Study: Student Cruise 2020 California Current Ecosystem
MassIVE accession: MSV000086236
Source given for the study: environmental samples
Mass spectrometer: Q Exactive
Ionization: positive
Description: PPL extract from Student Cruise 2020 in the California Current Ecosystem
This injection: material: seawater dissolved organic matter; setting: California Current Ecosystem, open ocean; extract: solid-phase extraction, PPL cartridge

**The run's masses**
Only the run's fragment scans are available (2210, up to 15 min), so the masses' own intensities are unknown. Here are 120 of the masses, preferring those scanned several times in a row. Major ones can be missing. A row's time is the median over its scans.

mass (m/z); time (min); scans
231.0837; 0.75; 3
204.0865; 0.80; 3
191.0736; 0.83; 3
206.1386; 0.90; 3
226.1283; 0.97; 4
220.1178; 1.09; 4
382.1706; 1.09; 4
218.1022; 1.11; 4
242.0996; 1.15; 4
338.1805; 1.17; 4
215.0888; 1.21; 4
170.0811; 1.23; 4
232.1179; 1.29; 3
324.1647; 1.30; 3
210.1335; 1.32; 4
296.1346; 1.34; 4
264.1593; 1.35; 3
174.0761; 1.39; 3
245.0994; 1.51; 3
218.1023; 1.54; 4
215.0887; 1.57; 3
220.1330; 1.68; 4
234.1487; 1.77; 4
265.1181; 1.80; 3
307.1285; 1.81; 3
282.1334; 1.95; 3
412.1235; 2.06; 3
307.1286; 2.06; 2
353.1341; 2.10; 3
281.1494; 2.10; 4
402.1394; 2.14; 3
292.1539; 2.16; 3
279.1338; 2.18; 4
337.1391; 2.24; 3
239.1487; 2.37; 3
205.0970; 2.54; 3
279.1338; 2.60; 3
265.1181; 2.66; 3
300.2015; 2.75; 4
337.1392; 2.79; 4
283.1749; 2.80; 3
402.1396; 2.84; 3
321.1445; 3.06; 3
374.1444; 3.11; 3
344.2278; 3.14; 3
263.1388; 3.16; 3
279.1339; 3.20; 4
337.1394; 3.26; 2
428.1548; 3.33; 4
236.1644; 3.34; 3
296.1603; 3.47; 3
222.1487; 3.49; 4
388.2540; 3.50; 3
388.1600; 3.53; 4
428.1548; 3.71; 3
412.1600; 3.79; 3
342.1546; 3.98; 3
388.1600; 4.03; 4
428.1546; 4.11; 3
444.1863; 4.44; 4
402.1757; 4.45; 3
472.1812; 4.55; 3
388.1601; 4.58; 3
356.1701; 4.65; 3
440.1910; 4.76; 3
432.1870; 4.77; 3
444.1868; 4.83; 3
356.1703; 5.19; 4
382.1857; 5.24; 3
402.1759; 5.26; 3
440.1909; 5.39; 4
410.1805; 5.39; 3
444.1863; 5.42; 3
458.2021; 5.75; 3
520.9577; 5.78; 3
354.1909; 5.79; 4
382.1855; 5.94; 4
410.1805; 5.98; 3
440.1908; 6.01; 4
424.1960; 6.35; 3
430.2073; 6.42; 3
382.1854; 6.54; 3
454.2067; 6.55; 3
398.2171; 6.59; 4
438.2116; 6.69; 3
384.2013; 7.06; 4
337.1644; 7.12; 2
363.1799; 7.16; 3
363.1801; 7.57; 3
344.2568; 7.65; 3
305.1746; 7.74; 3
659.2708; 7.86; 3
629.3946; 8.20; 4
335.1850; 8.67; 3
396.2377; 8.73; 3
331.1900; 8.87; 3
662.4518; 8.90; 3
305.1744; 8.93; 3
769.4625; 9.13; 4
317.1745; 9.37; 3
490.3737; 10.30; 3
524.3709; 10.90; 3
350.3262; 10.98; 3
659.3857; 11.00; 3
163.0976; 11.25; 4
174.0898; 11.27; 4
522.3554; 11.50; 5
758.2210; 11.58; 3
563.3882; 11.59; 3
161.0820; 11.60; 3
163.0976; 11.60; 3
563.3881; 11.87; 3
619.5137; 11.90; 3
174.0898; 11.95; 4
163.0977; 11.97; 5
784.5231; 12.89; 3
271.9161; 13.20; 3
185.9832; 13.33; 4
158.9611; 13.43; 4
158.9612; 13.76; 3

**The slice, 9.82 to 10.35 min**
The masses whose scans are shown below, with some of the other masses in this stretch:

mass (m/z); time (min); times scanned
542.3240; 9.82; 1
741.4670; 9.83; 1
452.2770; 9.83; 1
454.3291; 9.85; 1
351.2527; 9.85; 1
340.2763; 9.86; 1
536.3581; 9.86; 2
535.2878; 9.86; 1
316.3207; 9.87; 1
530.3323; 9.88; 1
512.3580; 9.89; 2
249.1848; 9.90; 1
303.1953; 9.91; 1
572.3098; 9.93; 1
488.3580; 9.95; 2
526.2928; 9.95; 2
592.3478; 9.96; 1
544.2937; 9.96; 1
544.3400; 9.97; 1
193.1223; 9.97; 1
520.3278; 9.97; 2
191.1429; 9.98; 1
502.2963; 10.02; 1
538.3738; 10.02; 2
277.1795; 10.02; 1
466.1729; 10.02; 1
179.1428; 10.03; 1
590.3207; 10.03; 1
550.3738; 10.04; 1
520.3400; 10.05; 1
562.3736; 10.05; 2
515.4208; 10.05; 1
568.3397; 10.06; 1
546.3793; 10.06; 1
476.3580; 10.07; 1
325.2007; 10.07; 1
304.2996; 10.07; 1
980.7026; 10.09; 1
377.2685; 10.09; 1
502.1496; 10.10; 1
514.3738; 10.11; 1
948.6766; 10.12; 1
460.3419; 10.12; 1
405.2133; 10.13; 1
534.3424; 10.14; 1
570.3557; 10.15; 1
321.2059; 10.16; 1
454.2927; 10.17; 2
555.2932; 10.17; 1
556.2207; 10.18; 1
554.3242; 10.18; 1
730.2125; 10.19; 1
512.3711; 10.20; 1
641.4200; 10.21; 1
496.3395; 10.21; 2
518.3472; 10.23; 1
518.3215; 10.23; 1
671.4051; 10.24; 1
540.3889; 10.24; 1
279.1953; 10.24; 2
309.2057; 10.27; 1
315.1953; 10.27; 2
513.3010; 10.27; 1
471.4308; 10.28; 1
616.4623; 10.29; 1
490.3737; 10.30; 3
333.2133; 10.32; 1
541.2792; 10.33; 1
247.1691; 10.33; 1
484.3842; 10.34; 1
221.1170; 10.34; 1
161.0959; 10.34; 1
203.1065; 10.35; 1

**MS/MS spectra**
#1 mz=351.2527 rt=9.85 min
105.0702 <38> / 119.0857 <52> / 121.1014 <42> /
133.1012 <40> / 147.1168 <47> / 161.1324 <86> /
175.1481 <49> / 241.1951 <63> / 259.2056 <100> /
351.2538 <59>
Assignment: The ion is C21H35O4+.
Annotated peaks:
- 105.0702: C8H9+
- 119.0857: C9H11+
- 121.1014: C9H13+
- 133.1012: C10H13+
- 147.1168: C11H15+
- 161.1324: C12H17+ (loss of C9H18O4)
- 175.1481: C13H19+ (loss of C8H16O4)
- 241.1951: C18H25+
- 259.2056: C18H27O+ (loss of C3H8O3)
- 351.2538: C21H35O4+ (precursor)

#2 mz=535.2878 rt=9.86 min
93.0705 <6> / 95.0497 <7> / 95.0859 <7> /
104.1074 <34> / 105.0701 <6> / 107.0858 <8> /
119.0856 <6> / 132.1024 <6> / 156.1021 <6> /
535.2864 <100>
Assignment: Likely formula C27H44O9 ([M+Na]+, ion C27H44NaO9+). This ion alone may not settle the call.
Annotated peaks:
- 93.0705: C7H9+
- 95.0497: C6H7O+
- 95.0859: C7H11+
- 105.0701: C8H9+
- 107.0858: C8H11+
- 119.0856: C9H11+
- 535.2864: C27H44NaO9+ (precursor)

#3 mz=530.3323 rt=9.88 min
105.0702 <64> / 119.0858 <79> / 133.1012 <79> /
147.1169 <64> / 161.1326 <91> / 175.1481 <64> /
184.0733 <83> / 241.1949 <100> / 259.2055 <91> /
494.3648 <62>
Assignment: Elutes with scan 2, and together they fit one molecule, C27H44O9, as [M+Na]+ there and [M+NH4]+ here. Going by this scan only: Low-mass fragments fit 161.1326 C12H17+, 147.1169 C11H15+, 133.1012 C10H13+, 119.0858 C9H11+, 105.0702 C8H9+. Formula: undetermined. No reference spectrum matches.

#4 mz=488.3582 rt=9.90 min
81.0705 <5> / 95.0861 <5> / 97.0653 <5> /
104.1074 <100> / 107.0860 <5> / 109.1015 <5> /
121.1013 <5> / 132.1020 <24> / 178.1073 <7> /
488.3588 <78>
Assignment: Likely CCCCCCC=CCCCCCCCC(=O)OCC(O)COC(OCC[N+](C)(C)C)C(=O)[O-] or a close isomer (C26H49NO7, [M+H]+).
Annotated peaks:
- 81.0705: C6H9+
- 95.0861: C7H11+
- 97.0653: C6H9O+
- 104.1074: C5H14NO+
- 107.0860: C8H11+
- 109.1015: C8H13+
- 121.1013: C9H13+
- 132.1020: C6H14NO2+
- 178.1073: C7H16NO4+
- 488.3588: C26H50NO7+ (precursor)

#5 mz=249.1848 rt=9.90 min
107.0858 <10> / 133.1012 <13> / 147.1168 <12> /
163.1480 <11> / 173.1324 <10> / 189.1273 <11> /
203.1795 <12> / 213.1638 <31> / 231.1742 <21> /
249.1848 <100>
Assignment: The ion is C16H25O2+.
Annotated peaks:
- 107.0858: C8H11+ (loss of C8H14O2)
- 133.1012: C10H13+ (loss of C6H12O2)
- 147.1168: C11H15+ (loss of C5H10O2)
- 163.1480: C12H19+ (loss of C4H6O2)
- 173.1324: C13H17+ (loss of C3H8O2)
- 189.1273: C13H17O+ (loss of C3H8O)
- 203.1795: C15H23+ (loss of CH2O2)
- 213.1638: C16H21+ (loss of 2 H2O)
- 231.1742: C16H23O+ (loss of H2O)
- 249.1848: C16H25O2+ (precursor)

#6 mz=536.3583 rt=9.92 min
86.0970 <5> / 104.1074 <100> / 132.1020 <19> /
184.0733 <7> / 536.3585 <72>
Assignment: Tentative composition C30H50NO7+. This scan alone may not settle the call.
Annotated peaks:
- 86.0970: C5H12N+
- 104.1074: C5H14NO+
- 132.1020: C6H14NO2+
- 536.3585: C30H50NO7+ (precursor)

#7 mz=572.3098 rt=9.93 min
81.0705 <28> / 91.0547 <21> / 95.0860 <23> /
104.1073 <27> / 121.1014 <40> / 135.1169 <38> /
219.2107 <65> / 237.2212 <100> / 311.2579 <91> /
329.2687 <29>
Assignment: The ion is C25H50NO11S+. Likely class: Glycerolipids.
Annotated peaks:
- 81.0705: C6H9+
- 91.0547: C7H7+
- 95.0860: C7H11+
- 121.1014: C9H13+
- 135.1169: C10H15+
- 219.2107: C16H27+
- 237.2212: C16H29O+
- 329.2687: C19H37O4+

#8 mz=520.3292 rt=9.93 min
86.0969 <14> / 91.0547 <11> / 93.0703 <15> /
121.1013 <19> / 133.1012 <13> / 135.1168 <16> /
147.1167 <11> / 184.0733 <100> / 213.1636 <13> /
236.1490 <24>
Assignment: Low-mass fragments fit 135.1168 C10H15+, 133.1012 C10H13+, 121.1013 C9H13+, 93.0703 C7H9+, 91.0547 C7H7+, 86.0969 C5H12N+. Formula: undetermined. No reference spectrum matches.

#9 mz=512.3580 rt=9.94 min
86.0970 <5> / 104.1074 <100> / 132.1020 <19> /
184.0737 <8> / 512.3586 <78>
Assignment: Likely LDGCC 18:3, CCC=CCC=CCC=CCCCCCCCC(=O)OCC(O)COC(OCC[N+](C)(C)C)C(=O)[O-] or a close isomer (C28H49NO7, [M+H]+). Likely class: Fatty Acyls.
Annotated peaks:
- 86.0970: C5H12N+
- 104.1074: C5H14NO+
- 132.1020: C6H14NO2+
- 512.3586: C28H50NO7+ (precursor)

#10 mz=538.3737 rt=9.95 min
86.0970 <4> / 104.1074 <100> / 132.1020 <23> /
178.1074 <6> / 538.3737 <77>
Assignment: Tentative composition C30H52NO7+. This ion alone may not settle the call.
Annotated peaks:
- 86.0970: C5H12N+
- 104.1074: C5H14NO+
- 132.1020: C6H14NO2+
- 178.1074: C7H16NO4+
- 538.3737: C30H52NO7+ (precursor)

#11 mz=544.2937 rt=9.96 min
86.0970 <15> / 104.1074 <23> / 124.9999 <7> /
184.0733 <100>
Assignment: Low-mass fragments fit 104.1074 C5H14NO+, 86.0970 C5H12N+. Formula: undetermined. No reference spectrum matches.

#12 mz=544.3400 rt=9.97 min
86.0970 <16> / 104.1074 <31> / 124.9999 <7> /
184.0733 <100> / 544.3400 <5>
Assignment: Level 3: LPC 20:4 | C28H50NO7P | [M+H]+. The chain is known only by its carbons and double bonds.
Annotated peaks:
- 86.0970: C5H12N+
- 104.1074: C5H14NO+
- 124.9999: C2H6O4P+
- 184.0733: C5H15NO4P+
- 544.3400: C28H51NO7P+ (precursor)

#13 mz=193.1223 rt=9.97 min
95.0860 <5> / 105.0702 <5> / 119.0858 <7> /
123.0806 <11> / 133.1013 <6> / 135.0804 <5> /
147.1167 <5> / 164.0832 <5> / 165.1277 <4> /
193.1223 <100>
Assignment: The ion is C12H17O2+.
Annotated peaks:
- 95.0860: C7H11+ (loss of C5H6O2)
- 105.0702: C8H9+ (loss of C4H8O2)
- 119.0858: C9H11+ (loss of C3H6O2)
- 123.0806: C8H11O+ (loss of C4H6O)
- 133.1013: C10H13+ (loss of C2H4O2)
- 135.0804: C9H11O+ (loss of C3H6O)
- 147.1167: C11H15+ (loss of CH2O2)
- 164.0832: C10H12O2+•
- 165.1277: C11H17O+ (loss of CO)
- 193.1223: C12H17O2+ (precursor)

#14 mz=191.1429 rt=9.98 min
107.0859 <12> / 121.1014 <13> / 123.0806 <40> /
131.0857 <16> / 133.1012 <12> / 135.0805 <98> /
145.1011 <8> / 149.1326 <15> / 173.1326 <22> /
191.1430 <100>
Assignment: The ion is C13H19O+.
Annotated peaks:
- 107.0859: C8H11+ (loss of C5H8O)
- 121.1014: C9H13+ (loss of C4H6O)
- 123.0806: C8H11O+ (loss of C5H8)
- 131.0857: C10H11+ (loss of C3H8O)
- 133.1012: C10H13+ (loss of C3H6O)
- 135.0805: C9H11O+ (loss of C4H8)
- 145.1011: C11H13+ (loss of C2H6O)
- 149.1326: C11H17+ (loss of C2H2O)
- 173.1326: C13H17+ (loss of H2O)
- 191.1430: C13H19O+ (precursor)

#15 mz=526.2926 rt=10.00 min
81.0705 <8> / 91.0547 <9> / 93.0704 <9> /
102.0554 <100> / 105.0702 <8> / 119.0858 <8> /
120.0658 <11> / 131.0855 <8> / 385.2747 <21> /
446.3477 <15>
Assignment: Likely the lipid LPE 22:6 (C27H44NO7P, [M+H]+).
Annotated peaks:
- 81.0705: C6H9+
- 91.0547: C7H7+
- 93.0704: C7H9+
- 102.0554: C4H8NO2+
- 105.0702: C8H9+
- 119.0858: C9H11+
- 120.0658: C4H10NO3+
- 131.0855: C10H11+
- 385.2747: C25H37O3+ (loss of C2H8NO4P)

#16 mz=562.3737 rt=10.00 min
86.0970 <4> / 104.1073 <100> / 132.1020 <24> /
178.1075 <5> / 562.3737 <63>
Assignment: [M+H]+ of C32H51NO7; a weak lead is LDGCC 22:6, CCC=CCC=CCC=CCC=CCC=CCC=CCCC(=O)OCC(O)COC(OCC[N+](C)(C)C)C(=O)[O-] or something close to it. Likely class: Glycerolipids.
Annotated peaks:
- 86.0970: C5H12N+
- 104.1073: C5H14NO+
- 132.1020: C6H14NO2+
- 178.1075: C7H16NO4+
- 562.3737: C32H52NO7+ (precursor)

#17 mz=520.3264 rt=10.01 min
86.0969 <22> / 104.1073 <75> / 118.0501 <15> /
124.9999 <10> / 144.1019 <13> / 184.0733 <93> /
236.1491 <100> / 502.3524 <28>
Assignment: Low-mass fragments fit 144.1019 C7H14NO2+, 118.0501 C4H8NO3+, 104.1073 C5H14NO+, 86.0969 C5H12N+. Formula: undetermined. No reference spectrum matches.

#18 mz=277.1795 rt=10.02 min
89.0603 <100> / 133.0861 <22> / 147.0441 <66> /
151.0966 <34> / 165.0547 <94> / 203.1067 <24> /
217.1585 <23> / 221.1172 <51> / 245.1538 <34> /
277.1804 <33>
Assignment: Likely formula C17H24O3 ([M+H]+, ion C17H25O3+).
Annotated peaks:
- 147.0441: C9H7O2+ (loss of C8H18O)
- 165.0547: C9H9O3+ (loss of C8H16)
- 203.1067: C13H15O2+ (loss of C4H10O)
- 217.1585: C15H21O+ (loss of C2H4O2)
- 221.1172: C13H17O3+ (loss of C4H8)
- 245.1538: C16H21O2+ (loss of CH4O)
- 277.1804: C17H25O3+ (precursor)

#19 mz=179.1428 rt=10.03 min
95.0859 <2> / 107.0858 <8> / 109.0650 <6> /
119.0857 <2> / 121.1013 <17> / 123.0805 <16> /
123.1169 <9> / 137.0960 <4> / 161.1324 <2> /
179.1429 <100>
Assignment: Likely formula C12H18O ([M+H]+, ion C12H19O+).
Annotated peaks:
- 95.0859: C7H11+ (loss of C5H8O)
- 107.0858: C8H11+ (loss of C4H8O)
- 109.0650: C7H9O+ (loss of C5H10)
- 119.0857: C9H11+ (loss of C3H8O)
- 121.1013: C9H13+ (loss of C3H6O)
- 123.0805: C8H11O+ (loss of C4H8)
- 123.1169: C9H15+ (loss of C3H4O)
- 137.0960: C9H13O+ (loss of C3H6)
- 161.1324: C12H17+ (loss of H2O)
- 179.1429: C12H19O+ (precursor)

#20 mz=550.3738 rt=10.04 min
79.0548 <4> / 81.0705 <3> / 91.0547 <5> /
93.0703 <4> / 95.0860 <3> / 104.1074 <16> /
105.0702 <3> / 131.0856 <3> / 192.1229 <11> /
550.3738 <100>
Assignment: Tentative composition C31H52NO7+.
Annotated peaks:
- 79.0548: C6H7+
- 81.0705: C6H9+
- 91.0547: C7H7+
- 93.0703: C7H9+
- 95.0860: C7H11+
- 104.1074: C5H14NO+
- 105.0702: C8H9+
- 131.0856: C10H11+
- 192.1229: C8H18NO4+
- 550.3738: C31H52NO7+ (precursor)

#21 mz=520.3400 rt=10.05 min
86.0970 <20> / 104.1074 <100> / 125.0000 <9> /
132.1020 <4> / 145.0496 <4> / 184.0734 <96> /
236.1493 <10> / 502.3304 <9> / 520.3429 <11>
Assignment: LPC 18:2, C26H50NO7P, [M+H]+; lysophosphatidylcholine by its class-specific fragments. The chain is known only by its carbons and double bonds.
Annotated peaks:
- 86.0970: C5H12N+
- 104.1074: C5H14NO+
- 125.0000: C2H6O4P+
- 132.1020: C6H14NO2+
- 145.0496: C6H9O4+
- 184.0734: C5H15NO4P+
- 502.3304: C26H49NO6P+ (loss of H2O)
- 520.3429: C26H51NO7P+ (precursor)

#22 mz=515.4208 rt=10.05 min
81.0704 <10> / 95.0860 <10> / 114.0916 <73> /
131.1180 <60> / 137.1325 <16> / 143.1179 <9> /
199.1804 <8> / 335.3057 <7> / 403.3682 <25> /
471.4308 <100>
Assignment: Likely formula C32H54N2O3 ([M+H]+, ion C32H55N2O3+). Likely class: Prenol lipids.
Annotated peaks:
- 81.0704: C6H9+
- 95.0860: C7H11+
- 114.0916: C6H12NO+
- 131.1180: C6H15N2O+
- 137.1325: C10H17+
- 143.1179: C7H15N2O+
- 199.1804: C11H23N2O+
- 335.3057: C21H39N2O+ (loss of C11H16O2)
- 471.4308: C31H55N2O+ (loss of CO2)

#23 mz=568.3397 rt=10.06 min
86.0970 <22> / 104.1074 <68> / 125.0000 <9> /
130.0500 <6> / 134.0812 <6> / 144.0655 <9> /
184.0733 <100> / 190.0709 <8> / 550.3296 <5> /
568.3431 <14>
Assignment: Fragments are those of a lysophosphatidylcholine. Mass fits LPC 22:6, C30H50NO7P, as [M+H]+.
Annotated peaks:
- 86.0970: C5H12N+
- 104.1074: C5H14NO+
- 125.0000: C2H6O4P+
- 130.0500: C5H8NO3+
- 134.0812: C5H12NO3+
- 144.0655: C6H10NO3+
- 184.0733: C5H15NO4P+
- 550.3296: C30H49NO6P+ (loss of H2O)
- 568.3431: C30H51NO7P+ (precursor)

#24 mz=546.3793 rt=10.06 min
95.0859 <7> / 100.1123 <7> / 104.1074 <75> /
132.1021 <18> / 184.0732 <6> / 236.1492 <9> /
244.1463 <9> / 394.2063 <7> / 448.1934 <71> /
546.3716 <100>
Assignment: Level 3: LDGTS 22:6 | C32H51NO6 | [M+H]+.
Annotated peaks:
- 95.0859: C7H11+
- 100.1123: C6H14N+
- 132.1021: C6H14NO2+
- 236.1492: C10H22NO5+
- 244.1463: C16H20O2+•

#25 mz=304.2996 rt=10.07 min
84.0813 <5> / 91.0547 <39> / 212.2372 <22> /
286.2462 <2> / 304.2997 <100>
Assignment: [M]+ of C21H38N: Benzododecinium, CCCCCCCCCCCC[N+](C)(C)Cc1ccccc1, or an isomer much like it. Likely class: Benzene and substituted derivatives.
Annotated peaks:
- 84.0813: C5H10N+
- 91.0547: C7H7+
- 212.2372: C14H30N+ (loss of C7H8)
- 304.2997: C21H38N+ (precursor)

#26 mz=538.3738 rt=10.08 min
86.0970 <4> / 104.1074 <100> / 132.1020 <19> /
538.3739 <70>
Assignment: Likely LDGCC 20:4, CCC=CCC=CCC=CCC=CCCCCCCC(=O)OCC(O)COC(OCC[N+](C)(C)C)C(=O)[O-] or a close isomer (C30H51NO7, [M+H]+). This scan alone may not settle the call.
Possible structures for C30H51NO7 [M+H]+ (probability):
- LDGCC 20:4, CCC=CCC=CCC=CCC=CCCCCCCC(=O)OCC(O)COC(OCC[N+](C)(C)C)C(=O)[O-] 26%
- none of these 74%
Annotated peaks:
- 86.0970: C5H12N+
- 104.1074: C5H14NO+
- 132.1020: C6H14NO2+
- 538.3739: C30H52NO7+ (precursor)

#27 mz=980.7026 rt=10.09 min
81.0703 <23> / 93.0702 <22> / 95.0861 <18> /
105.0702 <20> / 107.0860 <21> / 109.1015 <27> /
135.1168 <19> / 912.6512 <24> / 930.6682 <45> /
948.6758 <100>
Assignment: Low-mass fragments fit 135.1168 C10H15+, 109.1015 C8H13+, 107.0860 C8H11+, 105.0702 C8H9+, 95.0861 C7H11+, 93.0702 C7H9+, 81.0703 C6H9+. Formula: undetermined. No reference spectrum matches.

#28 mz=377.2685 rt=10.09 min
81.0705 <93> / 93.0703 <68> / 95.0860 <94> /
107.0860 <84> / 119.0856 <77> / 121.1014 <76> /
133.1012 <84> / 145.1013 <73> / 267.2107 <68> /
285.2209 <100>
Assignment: The ion is C23H37O4+.
Annotated peaks:
- 81.0705: C6H9+
- 93.0703: C7H9+
- 95.0860: C7H11+
- 107.0860: C8H11+
- 119.0856: C9H11+
- 121.1014: C9H13+
- 133.1012: C10H13+
- 145.1013: C11H13+
- 267.2107: C20H27+

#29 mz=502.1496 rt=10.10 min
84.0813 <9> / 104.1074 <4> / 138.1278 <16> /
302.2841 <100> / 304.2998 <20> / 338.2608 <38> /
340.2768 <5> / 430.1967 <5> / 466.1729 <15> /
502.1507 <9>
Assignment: Low-mass fragments fit 138.1278 C9H16N+, 84.0813 C5H10N+. Formula: undetermined. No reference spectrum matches.

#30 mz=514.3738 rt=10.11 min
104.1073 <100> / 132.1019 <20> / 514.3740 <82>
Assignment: [M+H]+ of C28H51NO7; a weak lead is LDGCC 18:2, CCCCCC=CCC=CCCCCCCCC(=O)OCC(O)COC(OCC[N+](C)(C)C)C(=O)[O-] or something close to it. Likely class: Fatty Acyls.
Annotated peaks:
- 104.1073: C5H14NO+
- 132.1019: C6H14NO2+
- 514.3740: C28H52NO7+ (precursor)

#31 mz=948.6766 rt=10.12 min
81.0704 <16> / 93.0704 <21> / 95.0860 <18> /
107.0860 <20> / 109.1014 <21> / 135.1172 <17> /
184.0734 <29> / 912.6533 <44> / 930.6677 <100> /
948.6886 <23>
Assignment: Tentatively the lipid Hex2Cer 42:5;O2 (C54H95NO13, [M+H-H2O]+).
Annotated peaks:
- 81.0704: C6H9+
- 93.0704: C7H9+
- 95.0860: C7H11+
- 107.0860: C8H11+
- 109.1014: C8H13+
- 135.1172: C10H15+
- 930.6677: C54H92NO11+ (loss of H2O)
- 948.6886: C54H94NO12+ (precursor)

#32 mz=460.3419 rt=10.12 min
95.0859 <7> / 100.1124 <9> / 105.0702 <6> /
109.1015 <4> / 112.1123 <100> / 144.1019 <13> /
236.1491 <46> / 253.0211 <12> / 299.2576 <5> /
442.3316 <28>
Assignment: The ion is C28H46NO4+.
Annotated peaks:
- 95.0859: C7H11+
- 100.1124: C6H14N+
- 105.0702: C8H9+
- 109.1015: C8H13+
- 112.1123: C7H14N+
- 144.1019: C7H14NO2+
- 442.3316: C28H44NO3+ (loss of H2O)

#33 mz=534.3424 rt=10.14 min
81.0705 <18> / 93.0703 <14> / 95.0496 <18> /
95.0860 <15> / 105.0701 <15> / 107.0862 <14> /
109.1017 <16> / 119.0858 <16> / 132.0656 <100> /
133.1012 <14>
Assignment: The ion is C30H48NO7+.
Annotated peaks:
- 81.0705: C6H9+
- 93.0703: C7H9+
- 95.0496: C6H7O+
- 95.0860: C7H11+
- 105.0701: C8H9+
- 107.0862: C8H11+
- 109.1017: C8H13+
- 119.0858: C9H11+
- 132.0656: C5H10NO3+
- 133.1012: C10H13+

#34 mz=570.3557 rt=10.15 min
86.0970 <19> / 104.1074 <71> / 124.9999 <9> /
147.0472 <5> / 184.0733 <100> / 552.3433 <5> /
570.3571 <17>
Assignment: Level 3: LPC 22:5 | C30H52NO7P | [M+H]+.
Annotated peaks:
- 86.0970: C5H12N+
- 104.1074: C5H14NO+
- 124.9999: C2H6O4P+
- 184.0733: C5H15NO4P+
- 570.3571: C30H53NO7P+ (precursor)

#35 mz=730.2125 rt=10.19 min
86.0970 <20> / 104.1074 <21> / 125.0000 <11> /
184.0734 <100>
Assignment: Low-mass fragments fit 104.1074 C5H14NO+, 86.0970 C5H12N+. Formula: undetermined. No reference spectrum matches.

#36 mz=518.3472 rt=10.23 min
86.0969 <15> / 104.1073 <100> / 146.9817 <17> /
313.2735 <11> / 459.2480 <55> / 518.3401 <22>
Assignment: Low-mass fragments fit 104.1073 C5H14NO+, 86.0969 C5H12N+. Formula: undetermined. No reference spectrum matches.

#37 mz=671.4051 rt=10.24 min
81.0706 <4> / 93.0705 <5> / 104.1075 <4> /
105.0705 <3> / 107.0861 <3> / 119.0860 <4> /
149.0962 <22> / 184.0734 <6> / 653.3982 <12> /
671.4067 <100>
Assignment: Low-mass fragments fit 149.0962 C10H13O+, 119.0860 C9H11+, 107.0861 C8H11+, 105.0705 C8H9+, 104.1075 C5H14NO+, 93.0705 C7H9+. Formula: undetermined. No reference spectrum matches.

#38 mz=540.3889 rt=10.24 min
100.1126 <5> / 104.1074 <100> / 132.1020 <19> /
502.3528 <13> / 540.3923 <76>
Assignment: Tentative composition C30H54NO7+.
Annotated peaks:
- 100.1126: C6H14N+
- 104.1074: C5H14NO+
- 132.1020: C6H14NO2+
- 540.3923: C30H54NO7+ (precursor)

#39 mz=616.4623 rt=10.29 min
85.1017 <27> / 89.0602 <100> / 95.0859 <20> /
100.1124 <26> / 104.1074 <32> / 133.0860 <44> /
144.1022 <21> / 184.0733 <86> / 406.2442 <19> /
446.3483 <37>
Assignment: Low-mass fragments fit 144.1022 C7H14NO2+, 133.0860 C6H13O3+, 104.1074 C5H14NO+, 100.1124 C6H14N+, 95.0859 C7H11+, 89.0602 C4H9O2+, 85.1017 C6H13+. Formula: undetermined. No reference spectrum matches.

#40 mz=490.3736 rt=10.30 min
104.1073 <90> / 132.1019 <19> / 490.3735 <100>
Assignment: Likely LDGCC 16:0, CCCCCCCCCCCCCCCC(=O)OCC(O)COC(OCC[N+](C)(C)C)C(=O)[O-] or a close isomer (C26H51NO7, [M+H]+).
Annotated peaks:
- 104.1073: C5H14NO+
- 132.1019: C6H14NO2+
- 490.3735: C26H52NO7+ (precursor)

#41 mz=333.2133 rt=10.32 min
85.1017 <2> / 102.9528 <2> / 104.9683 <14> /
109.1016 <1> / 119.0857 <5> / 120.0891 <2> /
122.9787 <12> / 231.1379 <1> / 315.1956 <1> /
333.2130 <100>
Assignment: Low-mass fragments fit 119.0857 C9H11+, 109.1016 C8H13+, 85.1017 C6H13+. Formula: undetermined. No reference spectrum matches.

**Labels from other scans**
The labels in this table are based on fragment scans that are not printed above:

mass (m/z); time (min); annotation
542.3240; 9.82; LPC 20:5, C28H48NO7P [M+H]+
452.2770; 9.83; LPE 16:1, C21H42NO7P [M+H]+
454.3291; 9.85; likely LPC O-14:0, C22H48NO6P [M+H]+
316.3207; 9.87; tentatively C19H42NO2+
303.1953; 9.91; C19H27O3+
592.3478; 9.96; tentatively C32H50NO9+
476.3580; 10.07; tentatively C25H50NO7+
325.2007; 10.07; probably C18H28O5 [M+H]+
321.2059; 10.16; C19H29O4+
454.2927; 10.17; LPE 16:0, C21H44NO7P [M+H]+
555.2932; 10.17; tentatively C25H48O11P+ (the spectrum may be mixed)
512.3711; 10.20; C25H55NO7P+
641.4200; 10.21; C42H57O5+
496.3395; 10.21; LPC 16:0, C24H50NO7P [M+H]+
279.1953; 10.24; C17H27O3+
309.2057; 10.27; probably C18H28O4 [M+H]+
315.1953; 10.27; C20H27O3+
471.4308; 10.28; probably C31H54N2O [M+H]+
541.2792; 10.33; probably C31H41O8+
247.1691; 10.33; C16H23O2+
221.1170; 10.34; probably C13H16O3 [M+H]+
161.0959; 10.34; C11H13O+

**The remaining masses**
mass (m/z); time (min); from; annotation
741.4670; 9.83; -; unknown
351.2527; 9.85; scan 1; C21H35O4+
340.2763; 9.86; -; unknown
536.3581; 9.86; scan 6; tentatively C30H50NO7+
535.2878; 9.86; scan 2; probably C27H44O9 [M+Na]+
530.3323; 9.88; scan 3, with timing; probably [M+NH4]+ of the molecule that gives 535.2878 (C27H44O9)
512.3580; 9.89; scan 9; likely LDGCC 18:3 or an isomer, C28H49NO7 [M+H]+
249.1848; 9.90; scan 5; C16H25O2+
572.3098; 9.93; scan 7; C25H50NO11S+
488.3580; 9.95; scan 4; likely CCCCCCC=CCCCCCCCC(=O)OCC(O)COC(OCC[N+](C)(C)C)C(=O)[O-] or an isomer, C26H49NO7 [M+H]+
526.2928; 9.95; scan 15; likely LPE 22:6, C27H44NO7P [M+H]+
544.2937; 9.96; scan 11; unknown
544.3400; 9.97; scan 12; LPC 20:4, C28H50NO7P [M+H]+
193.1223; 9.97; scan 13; C12H17O2+
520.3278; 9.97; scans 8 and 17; unknown
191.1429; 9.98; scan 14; C13H19O+
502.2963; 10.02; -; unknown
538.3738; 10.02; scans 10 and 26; likely LDGCC 20:4 or an isomer, C30H51NO7 [M+H]+
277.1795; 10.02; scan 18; probably C17H24O3 [M+H]+
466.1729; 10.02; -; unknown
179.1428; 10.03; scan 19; probably C12H18O [M+H]+
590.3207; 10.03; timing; probably [M+Na]+ of the molecule that gives 568.3397 (LPC 22:6)
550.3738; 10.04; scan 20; tentatively C31H52NO7+
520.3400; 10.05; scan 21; LPC 18:2, C26H50NO7P [M+H]+
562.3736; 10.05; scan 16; tentatively LDGCC 22:6 or an isomer, C32H51NO7 [M+H]+
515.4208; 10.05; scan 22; probably C32H54N2O3 [M+H]+
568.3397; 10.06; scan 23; LPC 22:6, C30H50NO7P [M+H]+
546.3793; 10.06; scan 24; LDGTS 22:6, C32H51NO6 [M+H]+
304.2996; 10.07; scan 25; Benzododecinium or an isomer, C21H38N [M]+, usually a lab contaminant
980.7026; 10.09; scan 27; unknown
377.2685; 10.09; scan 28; C23H37O4+
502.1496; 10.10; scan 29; unknown
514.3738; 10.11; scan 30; tentatively LDGCC 18:2 or an isomer, C28H51NO7 [M+H]+
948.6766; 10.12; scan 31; tentatively Hex2Cer 42:5;O2, C54H95NO13 [M+H-H2O]+
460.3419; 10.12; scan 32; C28H46NO4+
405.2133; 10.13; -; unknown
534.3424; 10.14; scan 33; C30H48NO7+
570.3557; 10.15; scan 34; LPC 22:5, C30H52NO7P [M+H]+
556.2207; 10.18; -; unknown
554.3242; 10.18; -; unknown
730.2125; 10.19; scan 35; unknown
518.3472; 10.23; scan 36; unknown
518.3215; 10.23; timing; probably [M+Na]+ of the molecule that gives 496.3395 (LPC 16:0)
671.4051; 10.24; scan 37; unknown
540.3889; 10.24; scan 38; tentatively C30H54NO7+
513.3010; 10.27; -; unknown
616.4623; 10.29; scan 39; unknown
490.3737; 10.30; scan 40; likely LDGCC 16:0 or an isomer, C26H51NO7 [M+H]+
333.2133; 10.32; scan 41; unknown
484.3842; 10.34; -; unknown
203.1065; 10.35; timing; probably [M+H-H2O]+ of the molecule that gives 221.1170 (C13H16O3)

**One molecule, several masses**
- At 9.86 min, 2 masses probably come from one molecule, C27H44O9: 535.2878 [M+Na]+ and 530.3323 [M+NH4]+.
- At 10.06 min, 2 masses probably come from one molecule, LPC 22:6 (C30H50NO7P): 568.3397 [M+H]+ and 590.3207 [M+Na]+.
- At 10.21 min, 2 masses probably come from one molecule, LPC 16:0 (C24H50NO7P): 496.3395 [M+H]+ and 518.3215 [M+Na]+.
- At 10.34 min, 2 masses probably come from one molecule, C13H16O3: 221.1170 [M+H]+ and 203.1065 [M+H-H2O]+.